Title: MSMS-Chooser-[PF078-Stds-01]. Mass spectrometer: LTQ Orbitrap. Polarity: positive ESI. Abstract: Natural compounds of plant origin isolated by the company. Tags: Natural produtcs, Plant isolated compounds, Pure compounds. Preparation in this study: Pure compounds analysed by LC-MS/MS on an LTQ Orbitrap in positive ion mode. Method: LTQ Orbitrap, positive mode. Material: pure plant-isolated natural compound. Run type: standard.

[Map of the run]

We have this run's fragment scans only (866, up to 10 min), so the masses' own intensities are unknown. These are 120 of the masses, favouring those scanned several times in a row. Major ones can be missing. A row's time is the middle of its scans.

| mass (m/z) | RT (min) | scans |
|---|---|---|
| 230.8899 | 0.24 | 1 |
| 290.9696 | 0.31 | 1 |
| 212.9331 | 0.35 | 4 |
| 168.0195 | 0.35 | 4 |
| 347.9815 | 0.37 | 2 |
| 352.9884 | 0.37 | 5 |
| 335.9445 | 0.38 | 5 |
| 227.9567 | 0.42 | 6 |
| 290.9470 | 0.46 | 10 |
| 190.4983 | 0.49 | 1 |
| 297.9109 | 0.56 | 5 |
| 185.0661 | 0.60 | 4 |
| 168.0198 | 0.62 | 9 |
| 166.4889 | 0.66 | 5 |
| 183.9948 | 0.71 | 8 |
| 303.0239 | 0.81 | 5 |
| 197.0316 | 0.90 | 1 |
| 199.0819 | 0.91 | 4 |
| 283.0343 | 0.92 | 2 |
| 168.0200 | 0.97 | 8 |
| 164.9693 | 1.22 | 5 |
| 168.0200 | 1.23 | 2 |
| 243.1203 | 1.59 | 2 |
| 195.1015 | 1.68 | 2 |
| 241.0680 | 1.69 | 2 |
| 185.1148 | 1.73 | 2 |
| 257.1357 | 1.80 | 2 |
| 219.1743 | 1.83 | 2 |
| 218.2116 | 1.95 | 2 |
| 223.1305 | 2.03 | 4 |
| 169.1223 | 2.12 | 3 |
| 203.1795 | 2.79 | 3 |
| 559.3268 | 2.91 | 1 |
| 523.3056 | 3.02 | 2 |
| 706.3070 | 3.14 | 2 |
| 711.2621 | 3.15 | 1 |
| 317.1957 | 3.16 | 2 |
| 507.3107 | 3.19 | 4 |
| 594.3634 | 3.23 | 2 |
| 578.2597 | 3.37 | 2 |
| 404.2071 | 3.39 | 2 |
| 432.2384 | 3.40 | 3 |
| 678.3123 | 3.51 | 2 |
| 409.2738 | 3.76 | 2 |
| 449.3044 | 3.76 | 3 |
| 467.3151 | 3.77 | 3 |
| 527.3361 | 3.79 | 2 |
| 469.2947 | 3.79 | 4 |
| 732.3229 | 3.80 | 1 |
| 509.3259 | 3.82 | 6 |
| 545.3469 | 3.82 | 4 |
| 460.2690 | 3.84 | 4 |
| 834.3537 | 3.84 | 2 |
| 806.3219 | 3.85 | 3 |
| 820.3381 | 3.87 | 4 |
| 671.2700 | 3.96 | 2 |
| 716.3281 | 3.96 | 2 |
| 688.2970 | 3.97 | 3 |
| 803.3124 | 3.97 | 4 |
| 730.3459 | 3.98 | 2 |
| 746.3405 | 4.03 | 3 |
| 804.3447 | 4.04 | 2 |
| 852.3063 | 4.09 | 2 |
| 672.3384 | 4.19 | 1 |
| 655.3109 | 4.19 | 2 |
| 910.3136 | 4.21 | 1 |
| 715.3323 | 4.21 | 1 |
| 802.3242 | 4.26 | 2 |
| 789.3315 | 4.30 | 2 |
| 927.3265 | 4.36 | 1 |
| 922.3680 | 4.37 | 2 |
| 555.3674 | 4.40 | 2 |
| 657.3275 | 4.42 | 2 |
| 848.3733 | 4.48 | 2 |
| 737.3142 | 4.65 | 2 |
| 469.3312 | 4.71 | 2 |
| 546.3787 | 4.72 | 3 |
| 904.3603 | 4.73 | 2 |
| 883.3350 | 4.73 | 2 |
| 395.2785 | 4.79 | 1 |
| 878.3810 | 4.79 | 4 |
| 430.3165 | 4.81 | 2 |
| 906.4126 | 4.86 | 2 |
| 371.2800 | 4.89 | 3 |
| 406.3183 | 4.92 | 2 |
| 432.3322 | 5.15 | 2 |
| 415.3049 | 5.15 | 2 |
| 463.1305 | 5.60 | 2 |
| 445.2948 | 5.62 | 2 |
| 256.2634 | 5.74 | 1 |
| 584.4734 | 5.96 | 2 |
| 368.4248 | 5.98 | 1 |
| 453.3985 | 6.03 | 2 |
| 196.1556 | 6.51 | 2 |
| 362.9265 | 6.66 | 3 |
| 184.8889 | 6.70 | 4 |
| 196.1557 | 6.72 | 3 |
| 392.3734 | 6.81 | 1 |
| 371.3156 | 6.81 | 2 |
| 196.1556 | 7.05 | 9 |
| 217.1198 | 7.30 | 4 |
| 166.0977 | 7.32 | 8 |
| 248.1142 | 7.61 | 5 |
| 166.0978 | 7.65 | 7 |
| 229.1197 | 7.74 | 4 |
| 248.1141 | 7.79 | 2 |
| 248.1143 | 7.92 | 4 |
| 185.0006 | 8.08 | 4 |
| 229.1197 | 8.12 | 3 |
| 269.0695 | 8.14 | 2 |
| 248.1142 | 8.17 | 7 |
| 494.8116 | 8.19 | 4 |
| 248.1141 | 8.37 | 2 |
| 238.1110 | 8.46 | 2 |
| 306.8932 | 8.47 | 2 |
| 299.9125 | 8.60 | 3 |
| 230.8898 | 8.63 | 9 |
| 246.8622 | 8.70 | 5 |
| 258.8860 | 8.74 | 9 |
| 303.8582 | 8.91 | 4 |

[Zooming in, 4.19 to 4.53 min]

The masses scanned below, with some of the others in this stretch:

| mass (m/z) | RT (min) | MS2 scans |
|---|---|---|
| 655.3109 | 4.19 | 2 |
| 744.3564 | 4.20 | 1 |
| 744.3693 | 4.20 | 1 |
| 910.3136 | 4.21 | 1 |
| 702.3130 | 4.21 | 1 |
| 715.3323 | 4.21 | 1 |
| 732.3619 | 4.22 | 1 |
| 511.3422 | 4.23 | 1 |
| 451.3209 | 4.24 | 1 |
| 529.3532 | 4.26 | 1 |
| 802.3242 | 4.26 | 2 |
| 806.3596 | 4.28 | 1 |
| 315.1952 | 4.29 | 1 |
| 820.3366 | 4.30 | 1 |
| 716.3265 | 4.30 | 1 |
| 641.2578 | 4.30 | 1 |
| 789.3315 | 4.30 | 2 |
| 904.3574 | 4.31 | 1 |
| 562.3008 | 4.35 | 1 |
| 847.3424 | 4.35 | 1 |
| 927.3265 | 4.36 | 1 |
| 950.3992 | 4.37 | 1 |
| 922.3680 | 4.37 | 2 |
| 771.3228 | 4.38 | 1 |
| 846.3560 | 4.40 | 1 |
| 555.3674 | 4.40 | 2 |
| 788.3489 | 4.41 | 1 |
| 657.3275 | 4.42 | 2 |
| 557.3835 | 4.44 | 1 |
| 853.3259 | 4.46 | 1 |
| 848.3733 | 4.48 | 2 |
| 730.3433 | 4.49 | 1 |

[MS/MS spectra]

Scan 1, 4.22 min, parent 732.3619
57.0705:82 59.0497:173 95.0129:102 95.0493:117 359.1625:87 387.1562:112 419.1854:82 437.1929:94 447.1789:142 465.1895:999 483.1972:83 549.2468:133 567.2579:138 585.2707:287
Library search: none. No confident formula. By mass alone: 95.0129 C5H3O2+, 59.0497 C3H7O+, 57.0705 C4H9+.

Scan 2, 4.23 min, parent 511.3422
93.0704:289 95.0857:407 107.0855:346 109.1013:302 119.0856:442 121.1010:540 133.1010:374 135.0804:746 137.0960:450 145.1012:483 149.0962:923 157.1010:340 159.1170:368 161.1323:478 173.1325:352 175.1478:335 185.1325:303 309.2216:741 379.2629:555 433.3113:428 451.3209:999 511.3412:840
Ion formula C32H47O5+; adduct and structure open. Likely class: Prenol lipids.
Peak assignments: 93.0704: C7H9+ | 95.0857: C7H11+ | 107.0855: C8H11+ | 109.1013: C8H13+ | 119.0856: C9H11+ | 121.1010: C9H13+ | 133.1010: C10H13+ | 135.0804: C9H11O+ | 137.0960: C9H13O+ | 145.1012: C11H13+ | 149.0962: C10H13O+ | 157.1010: C12H13+ | 159.1170: C12H15+ | 161.1323: C12H17+ | 173.1325: C13H17+ | 175.1478: C13H19+ | 185.1325: C14H17+ | 309.2216: C22H29O+ | 379.2629: C26H35O2+ | 433.3113: C30H41O2+ | 451.3209: C30H43O3+ | 511.3412: C32H47O5+ precursor

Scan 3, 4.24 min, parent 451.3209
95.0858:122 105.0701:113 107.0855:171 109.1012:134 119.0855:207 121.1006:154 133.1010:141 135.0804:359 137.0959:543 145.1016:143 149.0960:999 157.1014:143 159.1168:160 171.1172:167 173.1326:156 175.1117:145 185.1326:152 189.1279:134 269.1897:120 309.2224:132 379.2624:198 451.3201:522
Ion formula C30H43O3+; adduct and structure open.
Peak assignments: 95.0858: C7H11+ | 105.0701: C8H9+ | 107.0855: C8H11+ | 109.1012: C8H13+ | 119.0855: C9H11+ | 121.1006: C9H13+ | 133.1010: C10H13+ | 135.0804: C9H11O+ | 137.0959: C9H13O+ | 145.1016: C11H13+ | 149.0960: C10H13O+ | 157.1014: C12H13+ | 159.1168: C12H15+ | 171.1172: C13H15+ | 173.1326: C13H17+ | 175.1117: C12H15O+ | 185.1326: C14H17+ | 189.1279: C13H17O+ | 269.1897: C19H25O+ | 309.2224: C22H29O+ | 379.2624: C26H35O2+ | 451.3201: C30H43O3+ precursor

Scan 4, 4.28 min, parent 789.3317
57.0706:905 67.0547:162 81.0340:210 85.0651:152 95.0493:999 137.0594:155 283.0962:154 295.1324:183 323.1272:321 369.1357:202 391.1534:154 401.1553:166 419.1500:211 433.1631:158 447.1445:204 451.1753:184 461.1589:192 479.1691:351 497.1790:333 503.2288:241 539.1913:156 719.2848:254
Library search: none. No confident formula. By mass alone: 85.0651 C5H9O+, 81.0340 C5H5O+, 67.0547 C5H7+, 57.0706 C4H9+.

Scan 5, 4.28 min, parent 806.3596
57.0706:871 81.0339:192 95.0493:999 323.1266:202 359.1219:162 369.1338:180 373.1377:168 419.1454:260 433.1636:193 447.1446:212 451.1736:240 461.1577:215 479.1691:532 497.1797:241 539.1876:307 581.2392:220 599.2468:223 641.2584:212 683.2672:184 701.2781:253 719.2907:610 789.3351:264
Best ion formula, uncertain: C40H56NO16+.
Peak assignments: 57.0706: C4H9+ | 81.0339: C5H5O+ | 95.0493: C6H7O+ | 323.1266: C20H19O4+ | 359.1219: C15H21NO9+• | 369.1338: C21H21O6+ | 373.1377: C16H23NO9+• | 419.1454: C32H19O+ | 433.1636: C26H25O6+ | 451.1736: C26H27O7+ | 479.1691: C27H27O8+ | 497.1797: C27H29O9+ | 539.1876: C29H31O10+ | 581.2392: C32H37O10+ | 599.2468: C32H39O11+ | 641.2584: C34H41O12+ | 701.2781: C36H45O14+ | 719.2907: C36H47O15+ | 789.3351: C40H53O16+

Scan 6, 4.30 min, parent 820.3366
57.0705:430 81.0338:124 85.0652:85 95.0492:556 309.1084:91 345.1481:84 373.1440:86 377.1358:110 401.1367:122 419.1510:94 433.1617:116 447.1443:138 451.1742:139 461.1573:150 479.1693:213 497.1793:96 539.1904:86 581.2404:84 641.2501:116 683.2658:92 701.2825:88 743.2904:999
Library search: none. No confident formula. By mass alone: 85.0652 C5H9O+, 81.0338 C5H5O+, 57.0705 C4H9+.

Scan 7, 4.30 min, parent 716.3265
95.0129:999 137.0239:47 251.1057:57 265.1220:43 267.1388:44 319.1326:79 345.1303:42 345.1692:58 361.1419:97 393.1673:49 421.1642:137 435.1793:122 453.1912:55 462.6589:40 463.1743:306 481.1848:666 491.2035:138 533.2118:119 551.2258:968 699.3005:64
C37H50NO13+; most likely C37H46O13 as [M+NH4]+. No structure assigned.
Chance of each structure for C37H46O13 [M+NH4]+: COC(=O)CC1C2(C)CC34OC5(C)OC67C(CC(=O)OC6C3(OC(=O)C(C)C)C2OC(=O)C(C)C)C(C)(C(=O)c2ccoc2)CCC7(O5)C14C: 10% | not listed: 90%
Peak assignments: 95.0129: C5H3O2+ | 137.0239: C7H5O3+ | 251.1057: C17H15O2+ | 265.1220: C18H17O2+ | 267.1388: C18H19O2+ | 319.1326: C21H19O3+ | 345.1692: C20H25O5+ | 361.1419: C23H21O4+ | 393.1673: C24H25O5+ | 421.1642: C25H25O6+ | 435.1793: C26H27O6+ | 453.1912: C26H29O7+ | 463.1743: C27H27O7+ | 481.1848: C27H29O8+ | 491.2035: C29H31O7+ | 533.2118: C23H35NO13+• | 551.2258: C31H35O9+ | 699.3005: C37H47O13+

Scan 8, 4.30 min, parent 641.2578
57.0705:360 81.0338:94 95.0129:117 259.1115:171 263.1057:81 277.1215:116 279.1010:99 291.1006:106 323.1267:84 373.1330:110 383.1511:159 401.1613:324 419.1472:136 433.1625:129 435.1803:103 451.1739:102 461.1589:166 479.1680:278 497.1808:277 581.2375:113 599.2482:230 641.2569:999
Best ion formula, uncertain: C34H41O12+.
Peak assignments: 57.0705: C4H9+ | 81.0338: C5H5O+ | 95.0129: C5H3O2+ | 259.1115: C19H15O+ | 263.1057: C18H15O2+ | 277.1215: C19H17O2+ | 279.1010: C18H15O3+ | 291.1006: C19H15O3+ | 323.1267: C20H19O4+ | 373.1330: C13H25O12+ | 383.1511: C22H23O6+ | 401.1613: C22H25O7+ | 419.1472: C25H23O6+ | 433.1625: C26H25O6+ | 435.1803: C26H27O6+ | 451.1739: C26H27O7+ | 461.1589: C27H25O7+ | 479.1680: C27H27O8+ | 497.1808: C27H29O9+ | 581.2375: C32H37O10+ | 599.2482: C32H39O11+ | 641.2569: C34H41O12+ precursor

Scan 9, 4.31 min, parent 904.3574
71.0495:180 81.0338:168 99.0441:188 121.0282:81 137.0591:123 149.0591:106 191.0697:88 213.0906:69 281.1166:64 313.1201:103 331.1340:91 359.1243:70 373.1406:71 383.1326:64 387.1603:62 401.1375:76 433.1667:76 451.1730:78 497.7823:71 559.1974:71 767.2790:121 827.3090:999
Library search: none. No confident formula. By mass alone: 81.0338 C5H5O+, 71.0495 C4H7O+.

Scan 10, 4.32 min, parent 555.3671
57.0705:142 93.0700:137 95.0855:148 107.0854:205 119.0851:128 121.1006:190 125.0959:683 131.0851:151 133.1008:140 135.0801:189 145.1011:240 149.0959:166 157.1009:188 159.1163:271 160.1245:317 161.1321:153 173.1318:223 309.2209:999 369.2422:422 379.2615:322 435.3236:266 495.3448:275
Ion formula C34H51O6+; adduct and structure open. This scan alone may not settle the call.
Peak assignments: 57.0705: C4H9+ | 93.0700: C7H9+ | 95.0855: C7H11+ | 107.0854: C8H11+ | 119.0851: C9H11+ | 121.1006: C9H13+ | 125.0959: C8H13O+ | 131.0851: C10H11+ | 133.1008: C10H13+ | 135.0801: C9H11O+ | 145.1011: C11H13+ | 149.0959: C10H13O+ | 157.1009: C12H13+ | 159.1163: C12H15+ | 160.1245: C12H16+• | 161.1321: C12H17+ | 173.1318: C13H17+ | 309.2209: C22H29O+ | 369.2422: C24H33O3+ | 379.2615: C26H35O2+ | 435.3236: C30H43O2+ | 495.3448: C32H47O4+

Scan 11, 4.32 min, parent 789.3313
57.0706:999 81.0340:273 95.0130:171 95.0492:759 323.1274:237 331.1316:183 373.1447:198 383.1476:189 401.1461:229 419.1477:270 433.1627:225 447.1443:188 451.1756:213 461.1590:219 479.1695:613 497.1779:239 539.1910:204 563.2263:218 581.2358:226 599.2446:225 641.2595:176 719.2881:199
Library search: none. No confident formula. By mass alone: 95.0130 C5H3O2+, 81.0340 C5H5O+, 57.0706 C4H9+.

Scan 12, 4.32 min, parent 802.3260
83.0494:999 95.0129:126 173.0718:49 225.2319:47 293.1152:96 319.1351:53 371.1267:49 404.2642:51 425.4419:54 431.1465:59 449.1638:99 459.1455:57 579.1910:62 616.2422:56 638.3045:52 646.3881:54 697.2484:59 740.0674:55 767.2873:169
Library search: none. No confident formula. Precursor loses H2O + NH3 to 767.2873. By mass alone: 95.0129 C5H3O2+, 83.0494 C5H7O+.

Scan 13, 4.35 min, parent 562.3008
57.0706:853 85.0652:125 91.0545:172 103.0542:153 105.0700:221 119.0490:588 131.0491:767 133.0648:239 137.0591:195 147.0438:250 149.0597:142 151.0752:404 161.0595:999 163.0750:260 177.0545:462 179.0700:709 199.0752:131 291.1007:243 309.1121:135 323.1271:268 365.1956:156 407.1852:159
Best ion formula, uncertain: C30H44NO9+.
Chance of each structure for C30H40O9 [M+NH4]+: COc1cc(C(O)C(COC(=O)CC(C)C)Oc2ccc(C=CCOC(=O)CC(C)C)cc2OC)ccc1O: 14% | not listed: 86%
Peak assignments: 57.0706: C4H9+ | 85.0652: C5H9O+ | 91.0545: C7H7+ | 103.0542: C8H7+ | 105.0700: C8H9+ | 119.0490: C8H7O+ | 131.0491: C9H7O+ | 133.0648: C9H9O+ | 137.0591: C8H9O2+ | 147.0438: C9H7O2+ | 149.0597: C9H9O2+ | 151.0752: C9H11O2+ | 161.0595: C10H9O2+ | 163.0750: C10H11O2+ | 177.0545: C10H9O3+ | 179.0700: C10H11O3+ | 199.0752: C13H11O2+ | 291.1007: C19H15O3+ | 309.1121: C19H17O4+ | 365.1956: C20H29O6+

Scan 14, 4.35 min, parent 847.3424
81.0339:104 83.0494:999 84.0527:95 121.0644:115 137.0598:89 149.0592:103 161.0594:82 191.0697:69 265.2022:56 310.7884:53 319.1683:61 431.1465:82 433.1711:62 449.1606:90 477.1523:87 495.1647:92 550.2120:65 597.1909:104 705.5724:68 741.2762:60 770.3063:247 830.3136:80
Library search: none. No confident formula. By mass alone: 83.0494 C5H7O+, 81.0339 C5H5O+.

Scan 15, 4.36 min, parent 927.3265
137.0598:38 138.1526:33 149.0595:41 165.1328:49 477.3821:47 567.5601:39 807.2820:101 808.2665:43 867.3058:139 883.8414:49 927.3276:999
Best ion formula, uncertain: C44H56NaO20+.
Peak assignments: 137.0598: C8H9O2+ | 149.0595: C9H9O2+ | 927.3276: C44H56NaO20+ precursor

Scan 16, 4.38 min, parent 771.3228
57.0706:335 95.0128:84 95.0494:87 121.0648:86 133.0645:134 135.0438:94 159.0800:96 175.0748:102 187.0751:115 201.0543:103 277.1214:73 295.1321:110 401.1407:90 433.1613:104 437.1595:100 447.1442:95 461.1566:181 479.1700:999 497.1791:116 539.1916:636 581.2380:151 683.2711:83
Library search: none. No confident formula. By mass alone: 95.0494 C6H7O+, 95.0128 C5H3O2+, 57.0706 C4H9+.

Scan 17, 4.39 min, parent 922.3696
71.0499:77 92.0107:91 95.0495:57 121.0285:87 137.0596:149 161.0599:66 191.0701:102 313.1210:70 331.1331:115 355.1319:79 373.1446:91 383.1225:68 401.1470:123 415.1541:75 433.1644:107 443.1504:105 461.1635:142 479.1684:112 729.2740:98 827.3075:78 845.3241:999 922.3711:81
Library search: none. No confident formula. By mass alone: 95.0495 C6H7O+, 71.0499 C4H7O+.

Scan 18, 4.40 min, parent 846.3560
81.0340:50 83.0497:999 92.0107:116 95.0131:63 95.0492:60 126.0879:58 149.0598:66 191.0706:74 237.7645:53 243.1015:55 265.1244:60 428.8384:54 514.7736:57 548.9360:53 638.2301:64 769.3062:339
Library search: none. No confident formula. By mass alone: 95.0131 C5H3O2+, 83.0497 C5H7O+, 81.0340 C5H5O+.

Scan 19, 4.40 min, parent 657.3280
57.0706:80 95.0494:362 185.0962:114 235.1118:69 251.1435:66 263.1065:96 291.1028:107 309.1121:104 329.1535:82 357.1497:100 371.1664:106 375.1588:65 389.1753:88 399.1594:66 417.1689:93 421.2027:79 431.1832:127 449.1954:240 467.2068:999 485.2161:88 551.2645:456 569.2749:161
C36H49O11+; most likely C36H48O11 as [M+H]+. No structure assigned. Likely class: Prenol lipids.
Chance of each structure for C36H48O11 [M+H]+: CCC(C)C(=O)OC1C2C(OC(=O)C(C)C)C(C)(C)C(CC(=O)OC)C3(C)C4CCC5(C)C(=CC(=O)OC5c5ccoc5)C14OC23O (in silico): 7% | CCC(C)C(=O)OC1C(C)(C)C(CC(=O)OC)C2(C)C3CCC4(C)C(=CC(=O)OC4c4ccoc4)C34OC2C1(O)C4OC(=O)C(C)C: 4% | not listed: 89%
Peak assignments: 57.0706: C4H9+ | 95.0494: C6H7O+ | 185.0962: C13H13O+ | 235.1118: C17H15O+ | 251.1435: C18H19O+ | 263.1065: C18H15O2+ | 291.1028: C19H15O3+ | 309.1121: C19H17O4+ | 329.1535: C23H21O2+ | 357.1497: C24H21O3+ | 375.1588: C24H23O4+ | 389.1753: C25H25O4+ | 421.2027: C26H29O5+ | 449.1954: C27H29O6+ | 467.2068: C27H31O7+ | 485.2161: C27H33O8+ | 551.2645: C32H39O8+ | 569.2749: C32H41O9+

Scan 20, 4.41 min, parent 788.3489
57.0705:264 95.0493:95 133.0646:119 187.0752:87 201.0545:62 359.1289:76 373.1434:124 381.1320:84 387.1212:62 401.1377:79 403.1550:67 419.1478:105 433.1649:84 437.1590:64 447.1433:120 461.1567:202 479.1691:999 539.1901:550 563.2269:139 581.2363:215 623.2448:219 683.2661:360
Best ion formula, uncertain: C40H54NO15+.
Peak assignments: 57.0705: C4H9+ | 95.0493: C6H7O+ | 133.0646: C9H9O+ | 187.0752: C12H11O2+ | 201.0545: C12H9O3+ | 359.1289: C23H19O4+ | 373.1434: C24H21O4+ | 381.1320: C22H21O6+ | 387.1212: C24H19O5+ | 401.1377: C25H21O5+ | 403.1550: C25H23O5+ | 419.1478: C25H23O6+ | 433.1649: C26H25O6+ | 437.1590: C25H25O7+ | 447.1433: C26H23O7+ | 461.1567: C27H25O7+ | 479.1691: C27H27O8+ | 539.1901: C29H31O10+ | 563.2269: C32H35O9+ | 581.2363: C32H37O10+ | 623.2448: C34H39O11+ | 683.2661: C36H43O13+

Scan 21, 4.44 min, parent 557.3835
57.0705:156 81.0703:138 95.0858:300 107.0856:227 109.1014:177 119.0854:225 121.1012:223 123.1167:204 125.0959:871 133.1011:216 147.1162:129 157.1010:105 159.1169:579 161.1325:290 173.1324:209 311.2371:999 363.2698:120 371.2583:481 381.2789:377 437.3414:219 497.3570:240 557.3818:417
Best ion formula, uncertain: C34H53O6+.
Peak assignments: 57.0705: C4H9+ | 81.0703: C6H9+ | 95.0858: C7H11+ | 107.0856: C8H11+ | 109.1014: C8H13+ | 119.0854: C9H11+ | 121.1012: C9H13+ | 123.1167: C9H15+ | 125.0959: C8H13O+ | 133.1011: C10H13+ | 147.1162: C11H15+ | 157.1010: C12H13+ | 159.1169: C12H15+ | 161.1325: C12H17+ | 173.1324: C13H17+ | 311.2371: C22H31O+ | 363.2698: C26H35O+ | 371.2583: C24H35O3+ | 381.2789: C26H37O2+ | 437.3414: C30H45O2+ | 557.3818: C34H53O6+ precursor

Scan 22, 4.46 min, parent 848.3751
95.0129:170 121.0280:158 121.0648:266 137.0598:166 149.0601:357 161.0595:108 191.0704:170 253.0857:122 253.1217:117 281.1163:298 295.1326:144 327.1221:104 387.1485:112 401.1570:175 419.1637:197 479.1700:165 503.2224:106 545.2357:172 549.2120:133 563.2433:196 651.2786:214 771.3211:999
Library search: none. No confident formula. By mass alone: 95.0129 C5H3O2+.

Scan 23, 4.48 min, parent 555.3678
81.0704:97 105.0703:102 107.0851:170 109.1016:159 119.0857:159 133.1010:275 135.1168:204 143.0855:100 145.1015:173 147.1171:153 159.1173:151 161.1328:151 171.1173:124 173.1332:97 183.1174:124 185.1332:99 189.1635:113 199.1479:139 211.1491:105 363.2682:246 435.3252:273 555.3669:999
Ion formula C34H51O6+; adduct and structure open.
Peak assignments: 81.0704: C6H9+ | 105.0703: C8H9+ | 107.0851: C8H11+ | 109.1016: C8H13+ | 119.0857: C9H11+ | 133.1010: C10H13+ | 135.1168: C10H15+ | 143.0855: C11H11+ | 145.1015: C11H13+ | 147.1171: C11H15+ | 159.1173: C12H15+ | 161.1328: C12H17+ | 171.1173: C13H15+ | 173.1332: C13H17+ | 183.1174: C14H15+ | 185.1332: C14H17+ | 189.1635: C14H21+ | 199.1479: C15H19+ | 211.1491: C16H19+ | 363.2682: C26H35O+ | 435.3252: C30H43O2+ | 555.3669: C34H51O6+ precursor

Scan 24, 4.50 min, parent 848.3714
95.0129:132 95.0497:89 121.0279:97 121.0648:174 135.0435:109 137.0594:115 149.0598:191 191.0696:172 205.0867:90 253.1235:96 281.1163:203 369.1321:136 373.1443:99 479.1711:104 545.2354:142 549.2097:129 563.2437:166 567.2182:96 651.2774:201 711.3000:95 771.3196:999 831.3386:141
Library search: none. No confident formula. By mass alone: 95.0497 C6H7O+, 95.0129 C5H3O2+.

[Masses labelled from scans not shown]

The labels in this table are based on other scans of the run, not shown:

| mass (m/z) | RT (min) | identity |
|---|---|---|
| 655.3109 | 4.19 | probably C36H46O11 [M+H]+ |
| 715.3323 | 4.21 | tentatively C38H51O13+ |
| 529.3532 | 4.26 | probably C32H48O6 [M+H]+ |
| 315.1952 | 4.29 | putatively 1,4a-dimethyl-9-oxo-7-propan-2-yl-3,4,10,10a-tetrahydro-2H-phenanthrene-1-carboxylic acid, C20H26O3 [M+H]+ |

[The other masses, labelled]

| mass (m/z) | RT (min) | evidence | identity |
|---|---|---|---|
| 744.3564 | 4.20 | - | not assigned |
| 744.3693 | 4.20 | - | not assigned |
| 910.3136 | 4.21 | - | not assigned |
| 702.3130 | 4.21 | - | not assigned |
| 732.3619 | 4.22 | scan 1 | not assigned |
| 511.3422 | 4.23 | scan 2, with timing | probably [M+H-H2O]+ of the molecule that gives 529.3532 (C32H48O6) |
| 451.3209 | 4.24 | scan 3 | C30H43O3+ |
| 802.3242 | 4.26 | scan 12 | not assigned |
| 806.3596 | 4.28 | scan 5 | tentatively C40H56NO16+ |
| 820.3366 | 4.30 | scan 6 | not assigned |
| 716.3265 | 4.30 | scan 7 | probably C37H46O13 [M+NH4]+ |
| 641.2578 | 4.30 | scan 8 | tentatively C34H41O12+ |
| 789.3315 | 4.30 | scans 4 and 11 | not assigned |
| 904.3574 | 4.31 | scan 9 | not assigned |
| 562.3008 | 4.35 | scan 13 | tentatively C30H44NO9+ |
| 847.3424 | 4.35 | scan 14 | not assigned |
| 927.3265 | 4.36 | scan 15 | tentatively C44H56NaO20+ |
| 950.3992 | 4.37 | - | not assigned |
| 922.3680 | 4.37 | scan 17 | not assigned |
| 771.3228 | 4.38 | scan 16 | not assigned |
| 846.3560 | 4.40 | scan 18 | not assigned |
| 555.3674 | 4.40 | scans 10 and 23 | probably C34H51O6+ |
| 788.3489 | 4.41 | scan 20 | tentatively C40H54NO15+ |
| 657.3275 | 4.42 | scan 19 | probably C36H48O11 [M+H]+ |
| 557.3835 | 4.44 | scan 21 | tentatively C34H53O6+ |
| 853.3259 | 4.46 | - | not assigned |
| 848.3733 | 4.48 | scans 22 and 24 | not assigned |
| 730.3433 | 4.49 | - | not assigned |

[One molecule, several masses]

- At 4.26 min, 2 masses probably come from one molecule, C32H48O6: 529.3532 [M+H]+ and 511.3422 [M+H-H2O]+.